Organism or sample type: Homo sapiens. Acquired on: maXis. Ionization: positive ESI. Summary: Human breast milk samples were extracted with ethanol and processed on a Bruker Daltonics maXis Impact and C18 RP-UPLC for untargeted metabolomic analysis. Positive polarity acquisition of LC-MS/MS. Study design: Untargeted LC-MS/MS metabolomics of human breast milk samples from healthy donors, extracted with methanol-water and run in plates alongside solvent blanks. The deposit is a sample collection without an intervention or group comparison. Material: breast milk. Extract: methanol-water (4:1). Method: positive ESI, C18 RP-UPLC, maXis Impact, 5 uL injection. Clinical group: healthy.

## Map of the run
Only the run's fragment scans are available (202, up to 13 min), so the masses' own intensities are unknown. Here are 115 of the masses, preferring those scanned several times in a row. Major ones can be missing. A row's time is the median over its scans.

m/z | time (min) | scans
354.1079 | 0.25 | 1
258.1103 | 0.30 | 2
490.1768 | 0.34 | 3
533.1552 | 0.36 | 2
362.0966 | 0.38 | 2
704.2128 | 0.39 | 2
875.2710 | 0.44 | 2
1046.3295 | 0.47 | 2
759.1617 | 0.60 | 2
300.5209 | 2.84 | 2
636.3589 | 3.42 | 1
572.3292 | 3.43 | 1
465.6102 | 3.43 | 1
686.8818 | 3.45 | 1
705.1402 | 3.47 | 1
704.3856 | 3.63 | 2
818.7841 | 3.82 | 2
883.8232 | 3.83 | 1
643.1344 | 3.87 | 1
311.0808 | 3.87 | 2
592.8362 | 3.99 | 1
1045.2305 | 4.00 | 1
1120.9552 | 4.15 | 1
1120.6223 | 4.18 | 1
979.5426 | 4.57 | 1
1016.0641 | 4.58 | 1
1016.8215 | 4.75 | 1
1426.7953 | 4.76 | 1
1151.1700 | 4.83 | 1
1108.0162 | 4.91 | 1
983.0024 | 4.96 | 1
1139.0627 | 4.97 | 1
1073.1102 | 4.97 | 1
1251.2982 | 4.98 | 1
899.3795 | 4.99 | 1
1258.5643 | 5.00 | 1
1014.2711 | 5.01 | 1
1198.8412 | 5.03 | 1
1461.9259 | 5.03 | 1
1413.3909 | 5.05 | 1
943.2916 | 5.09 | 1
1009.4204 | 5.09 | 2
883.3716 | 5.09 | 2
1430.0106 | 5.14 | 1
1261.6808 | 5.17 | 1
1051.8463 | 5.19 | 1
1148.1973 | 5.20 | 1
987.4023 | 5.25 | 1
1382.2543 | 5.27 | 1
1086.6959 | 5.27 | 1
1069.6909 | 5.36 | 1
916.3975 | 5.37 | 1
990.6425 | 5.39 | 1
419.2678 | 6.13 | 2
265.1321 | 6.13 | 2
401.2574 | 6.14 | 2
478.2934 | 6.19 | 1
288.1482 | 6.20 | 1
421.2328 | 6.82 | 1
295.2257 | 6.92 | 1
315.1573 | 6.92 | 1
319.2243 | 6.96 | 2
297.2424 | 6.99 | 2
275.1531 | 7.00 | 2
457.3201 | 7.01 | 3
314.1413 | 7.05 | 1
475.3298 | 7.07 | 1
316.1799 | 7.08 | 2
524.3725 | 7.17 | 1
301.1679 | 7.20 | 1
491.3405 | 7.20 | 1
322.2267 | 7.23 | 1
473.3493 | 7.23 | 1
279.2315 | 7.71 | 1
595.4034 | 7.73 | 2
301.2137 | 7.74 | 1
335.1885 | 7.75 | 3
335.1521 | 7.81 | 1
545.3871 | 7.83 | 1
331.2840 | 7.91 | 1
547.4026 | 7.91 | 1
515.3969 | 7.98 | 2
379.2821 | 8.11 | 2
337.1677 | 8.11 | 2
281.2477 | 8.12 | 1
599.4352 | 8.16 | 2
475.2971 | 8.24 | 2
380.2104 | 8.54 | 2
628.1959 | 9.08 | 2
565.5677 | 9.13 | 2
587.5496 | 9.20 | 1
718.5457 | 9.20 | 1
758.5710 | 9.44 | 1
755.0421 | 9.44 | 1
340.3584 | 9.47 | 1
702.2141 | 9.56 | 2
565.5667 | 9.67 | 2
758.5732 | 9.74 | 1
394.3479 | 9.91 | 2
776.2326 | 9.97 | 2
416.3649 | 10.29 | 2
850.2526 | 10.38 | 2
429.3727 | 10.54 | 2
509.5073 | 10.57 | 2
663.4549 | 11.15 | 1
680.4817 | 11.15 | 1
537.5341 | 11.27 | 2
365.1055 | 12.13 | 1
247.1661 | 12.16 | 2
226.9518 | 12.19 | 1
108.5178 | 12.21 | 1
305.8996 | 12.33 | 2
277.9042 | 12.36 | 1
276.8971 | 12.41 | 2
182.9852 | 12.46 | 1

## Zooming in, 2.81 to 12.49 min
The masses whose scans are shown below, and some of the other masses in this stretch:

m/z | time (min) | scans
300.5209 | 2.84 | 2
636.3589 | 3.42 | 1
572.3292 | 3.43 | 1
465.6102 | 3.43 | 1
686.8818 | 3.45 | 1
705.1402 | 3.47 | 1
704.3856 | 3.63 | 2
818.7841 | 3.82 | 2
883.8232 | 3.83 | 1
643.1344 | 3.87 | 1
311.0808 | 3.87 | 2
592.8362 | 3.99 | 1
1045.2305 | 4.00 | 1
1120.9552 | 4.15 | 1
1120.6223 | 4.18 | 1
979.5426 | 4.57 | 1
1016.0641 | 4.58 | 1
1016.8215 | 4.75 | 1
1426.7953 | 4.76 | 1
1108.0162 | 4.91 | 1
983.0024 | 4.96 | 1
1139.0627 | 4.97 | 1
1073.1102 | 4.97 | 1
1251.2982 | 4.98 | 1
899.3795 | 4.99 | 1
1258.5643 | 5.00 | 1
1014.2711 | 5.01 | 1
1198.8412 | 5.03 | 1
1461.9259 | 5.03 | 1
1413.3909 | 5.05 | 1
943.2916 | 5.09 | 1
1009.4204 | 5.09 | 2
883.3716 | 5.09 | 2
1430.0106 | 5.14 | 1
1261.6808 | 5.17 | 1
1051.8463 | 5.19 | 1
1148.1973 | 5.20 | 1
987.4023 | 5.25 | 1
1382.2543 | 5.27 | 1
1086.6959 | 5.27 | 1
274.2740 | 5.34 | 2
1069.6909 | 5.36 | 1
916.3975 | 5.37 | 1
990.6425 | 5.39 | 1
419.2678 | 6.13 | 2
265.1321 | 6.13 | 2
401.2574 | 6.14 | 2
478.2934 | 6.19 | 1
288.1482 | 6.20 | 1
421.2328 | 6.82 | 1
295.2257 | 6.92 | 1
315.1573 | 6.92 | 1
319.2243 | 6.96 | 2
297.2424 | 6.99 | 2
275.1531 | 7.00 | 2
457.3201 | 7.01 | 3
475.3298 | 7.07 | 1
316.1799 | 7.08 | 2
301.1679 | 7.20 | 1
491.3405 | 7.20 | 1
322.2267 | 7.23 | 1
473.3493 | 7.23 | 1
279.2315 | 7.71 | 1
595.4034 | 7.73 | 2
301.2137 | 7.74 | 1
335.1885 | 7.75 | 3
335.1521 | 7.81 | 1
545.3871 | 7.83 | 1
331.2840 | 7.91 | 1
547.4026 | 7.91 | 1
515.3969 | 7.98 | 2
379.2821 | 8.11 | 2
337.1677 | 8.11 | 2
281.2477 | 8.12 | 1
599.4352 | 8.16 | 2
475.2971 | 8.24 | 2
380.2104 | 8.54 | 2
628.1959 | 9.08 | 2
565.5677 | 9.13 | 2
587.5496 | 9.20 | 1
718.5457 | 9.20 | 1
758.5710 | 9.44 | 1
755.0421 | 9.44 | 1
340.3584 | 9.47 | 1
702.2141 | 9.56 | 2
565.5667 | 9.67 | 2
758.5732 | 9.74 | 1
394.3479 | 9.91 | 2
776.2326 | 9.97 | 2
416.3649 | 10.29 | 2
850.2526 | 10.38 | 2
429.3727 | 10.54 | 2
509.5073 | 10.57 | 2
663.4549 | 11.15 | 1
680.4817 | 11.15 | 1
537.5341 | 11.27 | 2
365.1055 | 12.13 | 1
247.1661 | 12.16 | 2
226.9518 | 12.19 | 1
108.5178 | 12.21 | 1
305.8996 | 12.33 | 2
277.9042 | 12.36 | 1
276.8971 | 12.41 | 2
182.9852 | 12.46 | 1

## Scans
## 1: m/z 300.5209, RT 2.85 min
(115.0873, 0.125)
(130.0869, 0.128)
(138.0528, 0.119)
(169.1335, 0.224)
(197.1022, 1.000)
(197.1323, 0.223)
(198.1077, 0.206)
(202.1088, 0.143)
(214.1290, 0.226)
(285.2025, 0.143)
Unknown.

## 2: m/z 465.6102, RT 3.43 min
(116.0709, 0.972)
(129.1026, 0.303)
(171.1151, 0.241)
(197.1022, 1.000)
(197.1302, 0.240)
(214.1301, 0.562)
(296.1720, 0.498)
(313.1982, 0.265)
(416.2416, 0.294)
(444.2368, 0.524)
Low-mass fragments fit 129.1026 C6H13N2O+, 116.0709 C5H10NO2+.

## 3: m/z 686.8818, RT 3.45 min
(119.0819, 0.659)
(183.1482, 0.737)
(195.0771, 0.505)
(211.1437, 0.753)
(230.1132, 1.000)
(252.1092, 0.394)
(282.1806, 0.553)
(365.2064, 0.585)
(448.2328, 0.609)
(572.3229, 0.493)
Unassigned.

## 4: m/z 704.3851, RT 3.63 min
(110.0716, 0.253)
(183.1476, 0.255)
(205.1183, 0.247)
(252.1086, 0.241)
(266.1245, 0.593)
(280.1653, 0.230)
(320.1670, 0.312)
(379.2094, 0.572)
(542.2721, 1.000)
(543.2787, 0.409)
Not annotated.

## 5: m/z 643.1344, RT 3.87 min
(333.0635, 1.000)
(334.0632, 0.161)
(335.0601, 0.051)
Best ion formula, uncertain: C24H28N8NaO8S2+.

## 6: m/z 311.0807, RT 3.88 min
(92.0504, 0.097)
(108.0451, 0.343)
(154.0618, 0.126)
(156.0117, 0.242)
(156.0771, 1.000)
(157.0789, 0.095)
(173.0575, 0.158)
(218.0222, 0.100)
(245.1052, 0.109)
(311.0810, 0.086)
Likely Sulfadimethoxine, COc1cc(NS(=O)(=O)c2ccc(N)cc2)nc(OC)n1 (C12H14N4O4S, [M+H]+). Likely class: Benzene and substituted derivatives.
Fragment ions:
  m/z 311.0810 C12H15N4O4S+ precursor
  m/z 218.0222 C6H8N3O4S+ from *S(=O)(=O)Nc1cc(OC)nc(OC)n1
  m/z 173.0575 C9H7N3O+•
  m/z 156.0771 C6H10N3O2+ from *Nc1cc(OC)nc(OC)n1
  m/z 156.0117 C6H6NO2S+ from *S(=O)(=O)c1ccc(N)cc1
  m/z 154.0618 C6H8N3O2+ from *Nc1cc(OC)nc(OC)n1
  m/z 108.0451 C6H6NO+
  m/z 92.0504 C6H6N+ from *c1ccc(N)cc1
Candidates for C12H14N4O4S [M+H]+, with the chance of each:
  Sulfadimethoxine, COc1cc(NS(=O)(=O)c2ccc(N)cc2)nc(OC)n1 (78%)
  sulphamoprine, COc1cc(OC)nc(NS(=O)(=O)c2ccc(N)cc2)n1 (9%)
  Sulfadoxine, COc1ncnc(NS(=O)(=O)c2ccc(N)cc2)c1OC (5%)
  other (8%)

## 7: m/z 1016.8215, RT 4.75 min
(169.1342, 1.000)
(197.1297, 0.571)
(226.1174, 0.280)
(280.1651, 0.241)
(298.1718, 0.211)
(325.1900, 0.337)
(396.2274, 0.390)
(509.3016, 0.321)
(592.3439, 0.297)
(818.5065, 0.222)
Low-mass fragments fit 169.1342 C9H17N2O+.

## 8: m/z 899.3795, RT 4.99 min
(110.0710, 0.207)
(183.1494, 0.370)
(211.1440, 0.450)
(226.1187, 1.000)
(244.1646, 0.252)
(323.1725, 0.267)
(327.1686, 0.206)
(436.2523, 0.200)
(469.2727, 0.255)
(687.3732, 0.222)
Low-mass fragments fit 110.0710 C5H8N3+.

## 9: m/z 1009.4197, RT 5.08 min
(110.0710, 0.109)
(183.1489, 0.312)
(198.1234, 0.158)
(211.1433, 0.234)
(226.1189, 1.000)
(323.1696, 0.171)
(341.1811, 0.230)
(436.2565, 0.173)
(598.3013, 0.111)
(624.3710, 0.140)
Low-mass fragments fit 110.0710 C5H8N3+.

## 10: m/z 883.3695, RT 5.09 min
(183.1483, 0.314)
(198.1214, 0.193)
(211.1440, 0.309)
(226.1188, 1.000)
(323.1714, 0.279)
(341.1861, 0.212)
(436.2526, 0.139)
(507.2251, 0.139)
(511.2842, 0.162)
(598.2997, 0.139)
Not annotated.

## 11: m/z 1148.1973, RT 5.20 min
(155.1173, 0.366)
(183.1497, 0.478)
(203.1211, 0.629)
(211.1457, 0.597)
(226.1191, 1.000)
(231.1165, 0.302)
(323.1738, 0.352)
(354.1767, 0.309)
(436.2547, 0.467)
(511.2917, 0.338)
Unknown.

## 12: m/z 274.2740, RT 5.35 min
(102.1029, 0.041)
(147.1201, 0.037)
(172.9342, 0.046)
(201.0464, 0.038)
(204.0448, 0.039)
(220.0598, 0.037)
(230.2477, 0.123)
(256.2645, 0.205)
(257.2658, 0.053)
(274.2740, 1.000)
Composition C16H36NO2+; not identified further.

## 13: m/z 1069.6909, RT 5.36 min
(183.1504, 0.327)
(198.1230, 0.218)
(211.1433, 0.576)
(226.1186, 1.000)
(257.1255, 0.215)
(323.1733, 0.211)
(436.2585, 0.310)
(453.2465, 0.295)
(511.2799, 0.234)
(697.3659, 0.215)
Unknown.

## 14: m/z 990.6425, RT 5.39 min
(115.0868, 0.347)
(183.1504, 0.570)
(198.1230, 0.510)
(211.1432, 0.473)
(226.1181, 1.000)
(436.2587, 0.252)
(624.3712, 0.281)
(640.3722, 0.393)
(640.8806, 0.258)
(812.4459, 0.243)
Low-mass fragments fit 115.0868 C5H11N2O+.

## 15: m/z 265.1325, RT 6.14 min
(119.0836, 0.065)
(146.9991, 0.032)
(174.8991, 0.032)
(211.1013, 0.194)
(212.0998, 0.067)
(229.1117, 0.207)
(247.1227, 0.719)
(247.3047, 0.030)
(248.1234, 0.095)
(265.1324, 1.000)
Best ion formula, uncertain: C17H17N2O+. This scan alone may not settle the call.
Fragment ions:
  m/z 265.1324 C17H17N2O+ precursor
  m/z 247.1227 C17H15N2+ (loss of H2O)

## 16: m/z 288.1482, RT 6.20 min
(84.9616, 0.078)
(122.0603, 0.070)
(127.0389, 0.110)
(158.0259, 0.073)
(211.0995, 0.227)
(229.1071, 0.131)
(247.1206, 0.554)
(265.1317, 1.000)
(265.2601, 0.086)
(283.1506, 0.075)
Low-mass fragments fit 122.0603 C7H8NO+.

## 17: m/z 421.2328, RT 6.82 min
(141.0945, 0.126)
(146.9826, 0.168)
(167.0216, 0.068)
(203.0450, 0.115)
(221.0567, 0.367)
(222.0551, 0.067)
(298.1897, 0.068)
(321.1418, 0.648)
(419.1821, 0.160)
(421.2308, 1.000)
Composition C18H39NaO7P+; not identified further.

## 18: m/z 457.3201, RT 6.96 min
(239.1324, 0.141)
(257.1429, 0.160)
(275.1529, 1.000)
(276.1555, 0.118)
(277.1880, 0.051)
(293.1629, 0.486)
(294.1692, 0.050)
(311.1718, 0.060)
Candidate ion formulas, none certain: C23H45N4O3S+ 0.12.

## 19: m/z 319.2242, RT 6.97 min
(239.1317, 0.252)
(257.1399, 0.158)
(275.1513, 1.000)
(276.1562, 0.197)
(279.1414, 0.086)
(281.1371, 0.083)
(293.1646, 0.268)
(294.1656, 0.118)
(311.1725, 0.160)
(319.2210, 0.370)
Composition C18H32NaO3+; not identified further. This ion alone may not settle the call. Much of the strong signal is not assigned to this ion.

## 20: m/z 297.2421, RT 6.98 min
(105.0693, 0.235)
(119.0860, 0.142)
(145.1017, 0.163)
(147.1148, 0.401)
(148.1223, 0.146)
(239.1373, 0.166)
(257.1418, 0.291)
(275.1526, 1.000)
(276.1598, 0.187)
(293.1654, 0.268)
Composition C18H33O3+; not identified further. Much of the strong signal is not assigned to this ion.

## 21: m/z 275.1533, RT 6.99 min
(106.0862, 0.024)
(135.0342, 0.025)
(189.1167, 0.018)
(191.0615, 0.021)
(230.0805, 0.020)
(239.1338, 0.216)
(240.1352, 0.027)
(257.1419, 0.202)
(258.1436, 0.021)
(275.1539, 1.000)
Losses from the precursor: H2O to 257.1419. Low-mass fragments fit 106.0862 C4H12NO2+.

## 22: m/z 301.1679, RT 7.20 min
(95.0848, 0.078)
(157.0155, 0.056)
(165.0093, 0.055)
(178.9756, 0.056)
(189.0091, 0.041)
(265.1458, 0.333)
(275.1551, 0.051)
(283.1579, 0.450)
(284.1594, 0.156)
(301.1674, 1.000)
Losses from the precursor: H2O to 283.1579, 2 H2O to 265.1458. Low-mass fragments fit 95.0848 C7H11+.

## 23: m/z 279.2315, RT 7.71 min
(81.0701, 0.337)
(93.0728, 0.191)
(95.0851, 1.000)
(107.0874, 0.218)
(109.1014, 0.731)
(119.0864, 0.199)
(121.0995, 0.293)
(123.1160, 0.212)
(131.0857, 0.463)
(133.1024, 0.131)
Probably FA 18:3, C18H30O2, as [M+H]+.
Fragment ions:
  m/z 131.0857 C10H11+
  m/z 123.1160 C9H15+
  m/z 119.0864 C9H11+
  m/z 109.1014 C8H13+
  m/z 95.0851 C7H11+
  m/z 81.0701 C6H9+

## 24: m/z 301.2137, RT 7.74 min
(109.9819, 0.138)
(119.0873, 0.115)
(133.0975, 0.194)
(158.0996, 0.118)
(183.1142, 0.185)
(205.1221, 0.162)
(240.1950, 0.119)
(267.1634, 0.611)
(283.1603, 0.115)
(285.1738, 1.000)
Appears at about the same time as scan 23, and the two masses fit one molecule, C18H30O2, as [M+H]+ there and [M+Na]+ here. That would make the ion C18H30NaO2+.

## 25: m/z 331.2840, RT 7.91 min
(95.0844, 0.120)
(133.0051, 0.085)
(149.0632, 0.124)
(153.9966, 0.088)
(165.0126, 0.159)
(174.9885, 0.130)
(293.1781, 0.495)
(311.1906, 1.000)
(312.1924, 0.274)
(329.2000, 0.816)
Composition C19H39O4+; not identified further. This scan alone may not settle the call. Much of the strong signal is not assigned to this ion.

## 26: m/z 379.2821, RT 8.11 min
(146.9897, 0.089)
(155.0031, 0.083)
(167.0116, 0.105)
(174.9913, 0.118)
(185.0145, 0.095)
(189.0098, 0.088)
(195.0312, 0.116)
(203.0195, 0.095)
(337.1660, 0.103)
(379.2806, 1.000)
Composition C21H40NaO4+; not identified further. This ion alone may not settle the call.

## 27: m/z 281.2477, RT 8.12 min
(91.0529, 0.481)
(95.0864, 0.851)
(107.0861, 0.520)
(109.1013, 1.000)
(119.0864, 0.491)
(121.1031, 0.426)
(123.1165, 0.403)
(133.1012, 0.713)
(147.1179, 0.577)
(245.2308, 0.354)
Composition C18H33O2+; not identified further. This scan alone may not settle the call.
Fragment ions:
  m/z 133.1012 C10H13+
  m/z 123.1165 C9H15+
  m/z 119.0864 C9H11+
  m/z 109.1013 C8H13+
  m/z 107.0861 C8H11+
  m/z 95.0864 C7H11+

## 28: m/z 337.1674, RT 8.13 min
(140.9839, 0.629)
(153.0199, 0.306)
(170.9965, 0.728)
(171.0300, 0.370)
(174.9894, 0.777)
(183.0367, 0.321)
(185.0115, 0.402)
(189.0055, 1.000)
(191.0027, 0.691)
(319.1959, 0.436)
Reads as metal adduct ion. This scan alone may not settle the call.

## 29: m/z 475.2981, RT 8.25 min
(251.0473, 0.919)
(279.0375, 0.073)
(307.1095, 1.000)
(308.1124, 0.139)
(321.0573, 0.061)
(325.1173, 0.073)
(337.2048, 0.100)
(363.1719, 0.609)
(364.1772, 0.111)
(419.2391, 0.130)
[M+H]+ of C28H43O4P; best candidate, uncertain: bis(2,4-ditert-butylphenyl) hydrogen phosphate, CC(C)(C)c1ccc(OP(=O)(O)Oc2ccc(C(C)(C)C)cc2C(C)(C)C)c(C(C)(C)C)c1. Likely class: Organic phosphoric acids and derivatives. This scan alone may not settle the call.
Fragment ions:
  m/z 363.1719 C20H28O4P+
  m/z 307.1095 C16H20O4P+
  m/z 251.0473 C12H12O4P+
Candidates for C28H43O4P [M+H]+, with the chance of each:
  bis(2,4-ditert-butylphenyl) hydrogen phosphate, CC(C)(C)c1ccc(OP(=O)(O)Oc2ccc(C(C)(C)C)cc2C(C)(C)C)c(C(C)(C)C)c1 (54%)
  other (46%)

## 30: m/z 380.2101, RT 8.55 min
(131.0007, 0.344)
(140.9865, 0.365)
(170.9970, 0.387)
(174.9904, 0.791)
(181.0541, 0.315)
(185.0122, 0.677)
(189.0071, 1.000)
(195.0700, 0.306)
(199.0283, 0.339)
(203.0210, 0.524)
Reads as metal adduct ion.

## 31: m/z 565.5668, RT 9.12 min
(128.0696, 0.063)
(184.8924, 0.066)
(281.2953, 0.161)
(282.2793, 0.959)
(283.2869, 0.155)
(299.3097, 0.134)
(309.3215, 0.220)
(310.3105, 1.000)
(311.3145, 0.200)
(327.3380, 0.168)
Likely N-[2-(hexadecanoylamino)ethyl]octadecanamide, CCCCCCCCCCCCCCCCCC(=O)NCCNC(=O)CCCCCCCCCCCCCCC or a close isomer (C36H72N2O2, [M+H]+). Likely class: Fatty Acyls. This scan alone may not settle the call.
Fragment ions:
  m/z 327.3380 C20H43N2O+
  m/z 310.3105 C20H40NO+
  m/z 282.2793 C18H36NO+
  m/z 281.2953 C18H37N2+
  m/z 128.0696 C6H10NO2+

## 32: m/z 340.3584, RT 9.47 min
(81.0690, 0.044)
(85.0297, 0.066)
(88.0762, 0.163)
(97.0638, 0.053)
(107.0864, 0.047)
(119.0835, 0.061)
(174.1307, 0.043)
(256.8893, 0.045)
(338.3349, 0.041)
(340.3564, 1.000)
Best ion formula, uncertain: C22H46NO+. This scan alone may not settle the call.

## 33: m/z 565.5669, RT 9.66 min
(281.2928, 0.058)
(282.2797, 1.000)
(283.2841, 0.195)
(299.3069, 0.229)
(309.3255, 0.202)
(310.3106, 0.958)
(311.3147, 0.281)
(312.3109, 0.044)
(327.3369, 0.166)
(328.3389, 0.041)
Likely N-[2-(hexadecanoylamino)ethyl]octadecanamide, CCCCCCCCCCCCCCCCCC(=O)NCCNC(=O)CCCCCCCCCCCCCCC or a close isomer (C36H72N2O2, [M+H]+). Likely class: Fatty Acyls.
Fragment ions:
  m/z 327.3369 C20H43N2O+
  m/z 310.3106 C20H40NO+
  m/z 309.3255 C20H41N2+
  m/z 299.3069 C18H39N2O+
  m/z 282.2797 C18H36NO+

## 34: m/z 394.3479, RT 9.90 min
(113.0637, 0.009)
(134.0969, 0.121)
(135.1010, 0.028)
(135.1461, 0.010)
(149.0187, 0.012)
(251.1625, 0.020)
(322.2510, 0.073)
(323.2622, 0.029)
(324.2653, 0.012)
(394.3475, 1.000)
[M+H]+ of C28H43N; best candidate, uncertain: DODPA, CC(C)(C)CC(C)(C)c1ccc(Nc2ccc(C(C)(C)CC(C)(C)C)cc2)cc1. This scan alone may not settle the call.
Fragment ions:
  m/z 394.3475 C28H44N+ precursor
  m/z 323.2622 C23H33N+•
  m/z 134.0969 C9H12N+
Candidates for C28H43N [M+H]+, with the chance of each:
  DODPA, CC(C)(C)CC(C)(C)c1ccc(Nc2ccc(C(C)(C)CC(C)(C)C)cc2)cc1 (63%)
  other (37%)

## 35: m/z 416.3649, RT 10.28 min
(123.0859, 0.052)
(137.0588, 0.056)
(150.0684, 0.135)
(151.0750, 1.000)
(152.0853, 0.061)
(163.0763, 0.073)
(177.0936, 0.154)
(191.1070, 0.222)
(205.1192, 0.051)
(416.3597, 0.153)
Candidate ion formulas, none certain: C24H51NO2P+ 0.18.

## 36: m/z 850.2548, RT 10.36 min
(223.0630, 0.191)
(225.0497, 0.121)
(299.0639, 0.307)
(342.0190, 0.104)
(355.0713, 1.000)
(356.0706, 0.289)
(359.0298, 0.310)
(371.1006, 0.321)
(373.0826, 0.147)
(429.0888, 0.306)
Reads as siloxane background ion.

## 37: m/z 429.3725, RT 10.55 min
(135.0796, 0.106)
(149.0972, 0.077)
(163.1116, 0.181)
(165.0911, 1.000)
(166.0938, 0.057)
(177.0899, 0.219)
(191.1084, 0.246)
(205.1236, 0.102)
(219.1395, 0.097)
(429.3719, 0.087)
Composition C29H49O2+; not identified further. This scan alone may not settle the call.
Fragment ions:
  m/z 429.3719 C29H49O2+ precursor
  m/z 165.0911 C10H13O2+
  m/z 163.1116 C11H15O+
  m/z 135.0796 C9H11O+

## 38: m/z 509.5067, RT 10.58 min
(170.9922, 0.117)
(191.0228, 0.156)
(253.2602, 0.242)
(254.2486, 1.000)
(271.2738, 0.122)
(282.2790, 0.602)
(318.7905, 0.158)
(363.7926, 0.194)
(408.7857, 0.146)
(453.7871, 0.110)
Best ion formula, uncertain: C32H65N2O2+. This scan alone may not settle the call.
Fragment ions:
  m/z 282.2790 C18H36NO+
  m/z 271.2738 C16H35N2O+
  m/z 254.2486 C16H32NO+

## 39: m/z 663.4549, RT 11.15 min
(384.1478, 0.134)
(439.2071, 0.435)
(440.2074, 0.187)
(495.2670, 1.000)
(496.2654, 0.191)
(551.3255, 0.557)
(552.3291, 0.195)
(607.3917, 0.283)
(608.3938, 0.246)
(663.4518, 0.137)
Likely Tris(2,4-di-tert-butylphenyl)phosphate, CC(C)(C)c1ccc(OP(=O)(Oc2ccc(C(C)(C)C)cc2C(C)(C)C)Oc2ccc(C(C)(C)C)cc2C(C)(C)C)c(C(C)(C)C)c1 (C42H63O4P, [M+H]+). Likely class: Organic phosphoric acids and derivatives.
Fragment ions:
  m/z 663.4518 C42H64O4P+ precursor
  m/z 607.3917 C38H56O4P+ (loss of C4H8)
  m/z 551.3255 C34H48O4P+
  m/z 495.2670 C30H40O4P+
  m/z 384.1478 C22H25O4P+•
Candidates for C42H63O4P [M+H]+, with the chance of each:
  Tris(2,4-di-tert-butylphenyl)phosphate, CC(C)(C)c1ccc(OP(=O)(Oc2ccc(C(C)(C)C)cc2C(C)(C)C)Oc2ccc(C(C)(C)C)cc2C(C)(C)C)c(C(C)(C)C)c1 (82%)
  other (18%)

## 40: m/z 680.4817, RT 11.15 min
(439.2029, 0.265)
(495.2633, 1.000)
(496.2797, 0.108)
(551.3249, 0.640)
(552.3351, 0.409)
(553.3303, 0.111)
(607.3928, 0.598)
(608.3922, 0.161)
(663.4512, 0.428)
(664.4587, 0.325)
Appears at about the same time as scan 39, and the two masses fit one molecule, C42H63O4P, as [M+H]+ there and [M+NH4]+ here. Likely Tris(2,4-di-tert-butylphenyl)phosphate, CC(C)(C)c1ccc(OP(=O)(Oc2ccc(C(C)(C)C)cc2C(C)(C)C)Oc2ccc(C(C)(C)C)cc2C(C)(C)C)c(C(C)(C)C)c1 (C42H63O4P, [M+NH4]+). Likely class: Organic phosphoric acids and derivatives.
Fragment ions:
  m/z 664.4587 C42H65O4P+•
  m/z 663.4512 C42H64O4P+ (loss of NH3)
  m/z 607.3928 C38H56O4P+ (loss of C4H11N)
  m/z 552.3351 C34H49O4P+•
  m/z 495.2633 C30H40O4P+
  m/z 439.2029 C26H32O4P+
Candidates for C42H63O4P [M+NH4]+, with the chance of each:
  Tris(2,4-di-tert-butylphenyl)phosphate, CC(C)(C)c1ccc(OP(=O)(Oc2ccc(C(C)(C)C)cc2C(C)(C)C)Oc2ccc(C(C)(C)C)cc2C(C)(C)C)c(C(C)(C)C)c1 (79%)
  other (21%)

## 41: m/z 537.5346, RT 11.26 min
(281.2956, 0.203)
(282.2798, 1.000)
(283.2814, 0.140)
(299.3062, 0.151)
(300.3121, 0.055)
[M+H]+ of C34H68N2O2; a weak lead is N-[2-(hexadecanoylamino)ethyl]hexadecanamide, CCCCCCCCCCCCCCCC(=O)NCCNC(=O)CCCCCCCCCCCCCCC or something close to it. Likely class: Fatty Acyls.
Fragment ions:
  m/z 299.3062 C18H39N2O+
  m/z 282.2798 C18H36NO+
  m/z 281.2956 C18H37N2+

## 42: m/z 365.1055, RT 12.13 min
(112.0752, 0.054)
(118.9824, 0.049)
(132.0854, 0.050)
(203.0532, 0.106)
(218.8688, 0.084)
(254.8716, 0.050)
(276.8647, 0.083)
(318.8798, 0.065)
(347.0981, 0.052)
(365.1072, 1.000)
Best ion formula, uncertain: C12H22NaO11+. This scan alone may not settle the call.

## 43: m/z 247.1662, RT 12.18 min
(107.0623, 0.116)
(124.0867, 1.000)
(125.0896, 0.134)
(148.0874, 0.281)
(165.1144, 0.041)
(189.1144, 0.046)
Composition C12H19N6+; not identified further. This scan alone may not settle the call.
Fragment ions:
  m/z 189.1144 C10H13N4+ (loss of C2H6N2)
  m/z 165.1144 C8H13N4+ (loss of C4H6N2)
  m/z 148.0874 C8H10N3+ (loss of C4H9N3)
  m/z 124.0867 C6H10N3+

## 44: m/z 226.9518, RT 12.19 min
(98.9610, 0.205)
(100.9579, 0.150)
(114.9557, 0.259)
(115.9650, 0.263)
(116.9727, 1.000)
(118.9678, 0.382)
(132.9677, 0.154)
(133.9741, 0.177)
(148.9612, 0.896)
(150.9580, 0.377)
Reads as salt cluster ion.

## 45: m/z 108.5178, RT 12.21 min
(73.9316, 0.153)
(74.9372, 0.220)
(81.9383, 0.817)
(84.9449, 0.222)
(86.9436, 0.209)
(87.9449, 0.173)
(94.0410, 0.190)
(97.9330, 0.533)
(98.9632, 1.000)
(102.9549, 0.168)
Reads as inorganic or metal-containing ion. This scan alone may not settle the call.

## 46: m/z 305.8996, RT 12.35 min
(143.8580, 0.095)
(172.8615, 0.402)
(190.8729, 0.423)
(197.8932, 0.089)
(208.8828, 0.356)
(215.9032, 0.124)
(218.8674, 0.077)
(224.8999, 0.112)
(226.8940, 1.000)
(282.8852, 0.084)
Reads as inorganic or metal-containing ion.

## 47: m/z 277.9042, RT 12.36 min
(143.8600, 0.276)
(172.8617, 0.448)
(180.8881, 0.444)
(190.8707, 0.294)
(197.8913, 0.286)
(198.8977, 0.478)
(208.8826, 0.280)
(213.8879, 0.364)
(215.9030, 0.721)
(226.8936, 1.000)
Reads as inorganic or metal-containing ion.

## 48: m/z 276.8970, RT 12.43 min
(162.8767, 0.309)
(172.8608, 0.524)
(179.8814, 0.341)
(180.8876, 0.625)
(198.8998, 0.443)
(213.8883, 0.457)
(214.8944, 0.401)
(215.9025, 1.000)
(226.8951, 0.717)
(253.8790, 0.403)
Reads as inorganic or metal-containing ion.

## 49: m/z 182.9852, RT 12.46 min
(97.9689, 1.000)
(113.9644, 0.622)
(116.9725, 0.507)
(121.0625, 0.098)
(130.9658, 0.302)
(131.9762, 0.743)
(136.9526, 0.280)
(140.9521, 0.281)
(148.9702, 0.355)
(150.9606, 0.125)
Reads as inorganic or metal-containing ion.

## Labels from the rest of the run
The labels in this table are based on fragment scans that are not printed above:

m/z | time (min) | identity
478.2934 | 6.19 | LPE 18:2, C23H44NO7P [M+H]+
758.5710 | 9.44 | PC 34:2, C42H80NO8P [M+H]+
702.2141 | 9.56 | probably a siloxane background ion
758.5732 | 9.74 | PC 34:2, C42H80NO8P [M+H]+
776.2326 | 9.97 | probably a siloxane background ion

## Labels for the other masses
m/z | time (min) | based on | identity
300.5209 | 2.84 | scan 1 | unassigned
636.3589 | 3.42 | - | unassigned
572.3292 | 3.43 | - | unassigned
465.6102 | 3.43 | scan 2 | unassigned
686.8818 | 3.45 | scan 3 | unassigned
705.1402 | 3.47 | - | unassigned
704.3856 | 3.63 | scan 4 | unassigned
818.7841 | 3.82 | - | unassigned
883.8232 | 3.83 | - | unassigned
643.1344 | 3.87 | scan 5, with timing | probably [2M+Na]+ of the molecule that gives 311.0808 (likely Sulfadimethoxine), often an added standard
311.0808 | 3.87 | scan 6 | likely Sulfadimethoxine, C12H14N4O4S [M+H]+, often an added standard
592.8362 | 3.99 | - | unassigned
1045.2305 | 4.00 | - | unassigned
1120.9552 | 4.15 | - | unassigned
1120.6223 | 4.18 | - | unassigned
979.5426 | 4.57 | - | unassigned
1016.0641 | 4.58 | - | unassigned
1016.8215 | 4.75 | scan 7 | unassigned
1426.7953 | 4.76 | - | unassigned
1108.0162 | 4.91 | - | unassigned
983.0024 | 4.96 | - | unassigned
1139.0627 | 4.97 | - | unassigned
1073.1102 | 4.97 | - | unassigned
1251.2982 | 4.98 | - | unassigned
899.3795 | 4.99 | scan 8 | unassigned
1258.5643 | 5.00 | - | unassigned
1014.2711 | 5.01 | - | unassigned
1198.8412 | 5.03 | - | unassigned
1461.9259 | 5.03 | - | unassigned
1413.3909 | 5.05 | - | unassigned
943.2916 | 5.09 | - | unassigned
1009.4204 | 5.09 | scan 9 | unassigned
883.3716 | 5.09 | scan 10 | unassigned
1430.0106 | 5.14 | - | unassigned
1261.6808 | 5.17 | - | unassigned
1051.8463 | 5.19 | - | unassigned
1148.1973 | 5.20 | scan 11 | unassigned
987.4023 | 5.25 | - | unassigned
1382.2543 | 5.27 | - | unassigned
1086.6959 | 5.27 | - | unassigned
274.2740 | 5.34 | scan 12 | probably C16H36NO2+
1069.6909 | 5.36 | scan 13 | unassigned
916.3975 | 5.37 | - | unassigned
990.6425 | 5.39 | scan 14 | unassigned
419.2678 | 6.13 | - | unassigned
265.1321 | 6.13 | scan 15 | tentatively C17H17N2O+
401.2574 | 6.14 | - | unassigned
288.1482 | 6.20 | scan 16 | unassigned
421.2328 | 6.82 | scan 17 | probably C18H39NaO7P+
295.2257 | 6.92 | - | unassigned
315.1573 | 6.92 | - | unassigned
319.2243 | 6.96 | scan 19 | probably C18H32NaO3+ (the spectrum may be mixed)
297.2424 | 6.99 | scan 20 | probably C18H33O3+ (the spectrum may be mixed)
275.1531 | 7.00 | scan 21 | unassigned
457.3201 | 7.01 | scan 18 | unassigned
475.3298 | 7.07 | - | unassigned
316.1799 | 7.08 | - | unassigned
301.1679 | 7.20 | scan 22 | unassigned
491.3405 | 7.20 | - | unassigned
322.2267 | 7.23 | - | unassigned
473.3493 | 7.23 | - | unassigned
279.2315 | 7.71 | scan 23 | likely FA 18:3, C18H30O2 [M+H]+
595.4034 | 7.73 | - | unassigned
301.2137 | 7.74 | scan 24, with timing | probably [M+Na]+ of the molecule that gives 279.2315 (likely FA 18:3)
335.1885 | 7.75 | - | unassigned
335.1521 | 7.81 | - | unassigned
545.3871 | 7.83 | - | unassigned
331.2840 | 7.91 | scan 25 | probably C19H39O4+ (the spectrum may be mixed)
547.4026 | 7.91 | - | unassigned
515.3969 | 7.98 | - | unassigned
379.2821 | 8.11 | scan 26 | probably C21H40NaO4+
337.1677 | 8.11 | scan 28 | probably a metal adduct ion
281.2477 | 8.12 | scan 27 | probably C18H33O2+
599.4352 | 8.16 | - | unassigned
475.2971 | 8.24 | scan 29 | tentatively bis(2,4-ditert-butylphenyl) hydrogen phosphate, C28H43O4P [M+H]+, usually a lab contaminant
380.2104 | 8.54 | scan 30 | probably a metal adduct ion
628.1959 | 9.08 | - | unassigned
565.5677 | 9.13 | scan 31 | likely N-[2-(hexadecanoylamino)ethyl]octadecanamide or an isomer, C36H72N2O2 [M+H]+, usually a lab contaminant
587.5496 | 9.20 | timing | probably [M+Na]+ of the molecule that gives 565.5677 (likely N-[2-(hexadecanoylamino)ethyl]octadecanamide or an isomer), usually a lab contaminant
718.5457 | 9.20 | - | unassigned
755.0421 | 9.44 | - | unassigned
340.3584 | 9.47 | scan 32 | tentatively C22H46NO+
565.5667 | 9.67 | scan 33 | likely N-[2-(hexadecanoylamino)ethyl]octadecanamide or an isomer, C36H72N2O2 [M+H]+, usually a lab contaminant
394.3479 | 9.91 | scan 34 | tentatively DODPA, C28H43N [M+H]+, usually a lab contaminant
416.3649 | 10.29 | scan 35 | unassigned
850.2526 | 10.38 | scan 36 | probably a siloxane background ion
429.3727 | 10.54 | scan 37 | probably C29H49O2+
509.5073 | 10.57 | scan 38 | tentatively C32H65N2O2+
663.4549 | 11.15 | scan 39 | likely Tris(2,4-di-tert-butylphenyl)phosphate, C42H63O4P [M+H]+, usually a lab contaminant
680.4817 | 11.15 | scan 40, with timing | probably [M+NH4]+ of the molecule that gives 663.4549 (likely Tris(2,4-di-tert-butylphenyl)phosphate), usually a lab contaminant
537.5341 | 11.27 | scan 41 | tentatively N-[2-(hexadecanoylamino)ethyl]hexadecanamide or an isomer, C34H68N2O2 [M+H]+, usually a lab contaminant
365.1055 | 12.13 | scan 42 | tentatively C12H22NaO11+
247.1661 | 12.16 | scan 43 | probably C12H19N6+
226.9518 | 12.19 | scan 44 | probably a salt cluster ion
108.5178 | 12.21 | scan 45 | probably an inorganic or metal-containing ion
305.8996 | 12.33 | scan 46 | probably an inorganic or metal-containing ion
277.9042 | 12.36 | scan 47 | probably an inorganic or metal-containing ion
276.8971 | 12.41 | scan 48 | probably an inorganic or metal-containing ion
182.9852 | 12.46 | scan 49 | probably an inorganic or metal-containing ion

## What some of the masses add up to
- At 3.87 min, 2 masses probably come from one molecule, likely Sulfadimethoxine (C12H14N4O4S), often an added standard: 311.0808 [M+H]+ and 643.1344 [2M+Na]+.
- At 7.71 min, 2 masses probably come from one molecule, likely FA 18:3 (C18H30O2): 279.2315 [M+H]+ and 301.2137 [M+Na]+.
- At 9.13 min, 2 masses probably come from one molecule, likely N-[2-(hexadecanoylamino)ethyl]octadecanamide or an isomer (C36H72N2O2), usually a lab contaminant: 565.5677 [M+H]+ and 587.5496 [M+Na]+.
- At 11.15 min, 2 masses probably come from one molecule, likely Tris(2,4-di-tert-butylphenyl)phosphate (C42H63O4P), usually a lab contaminant: 663.4549 [M+H]+ and 680.4817 [M+NH4]+.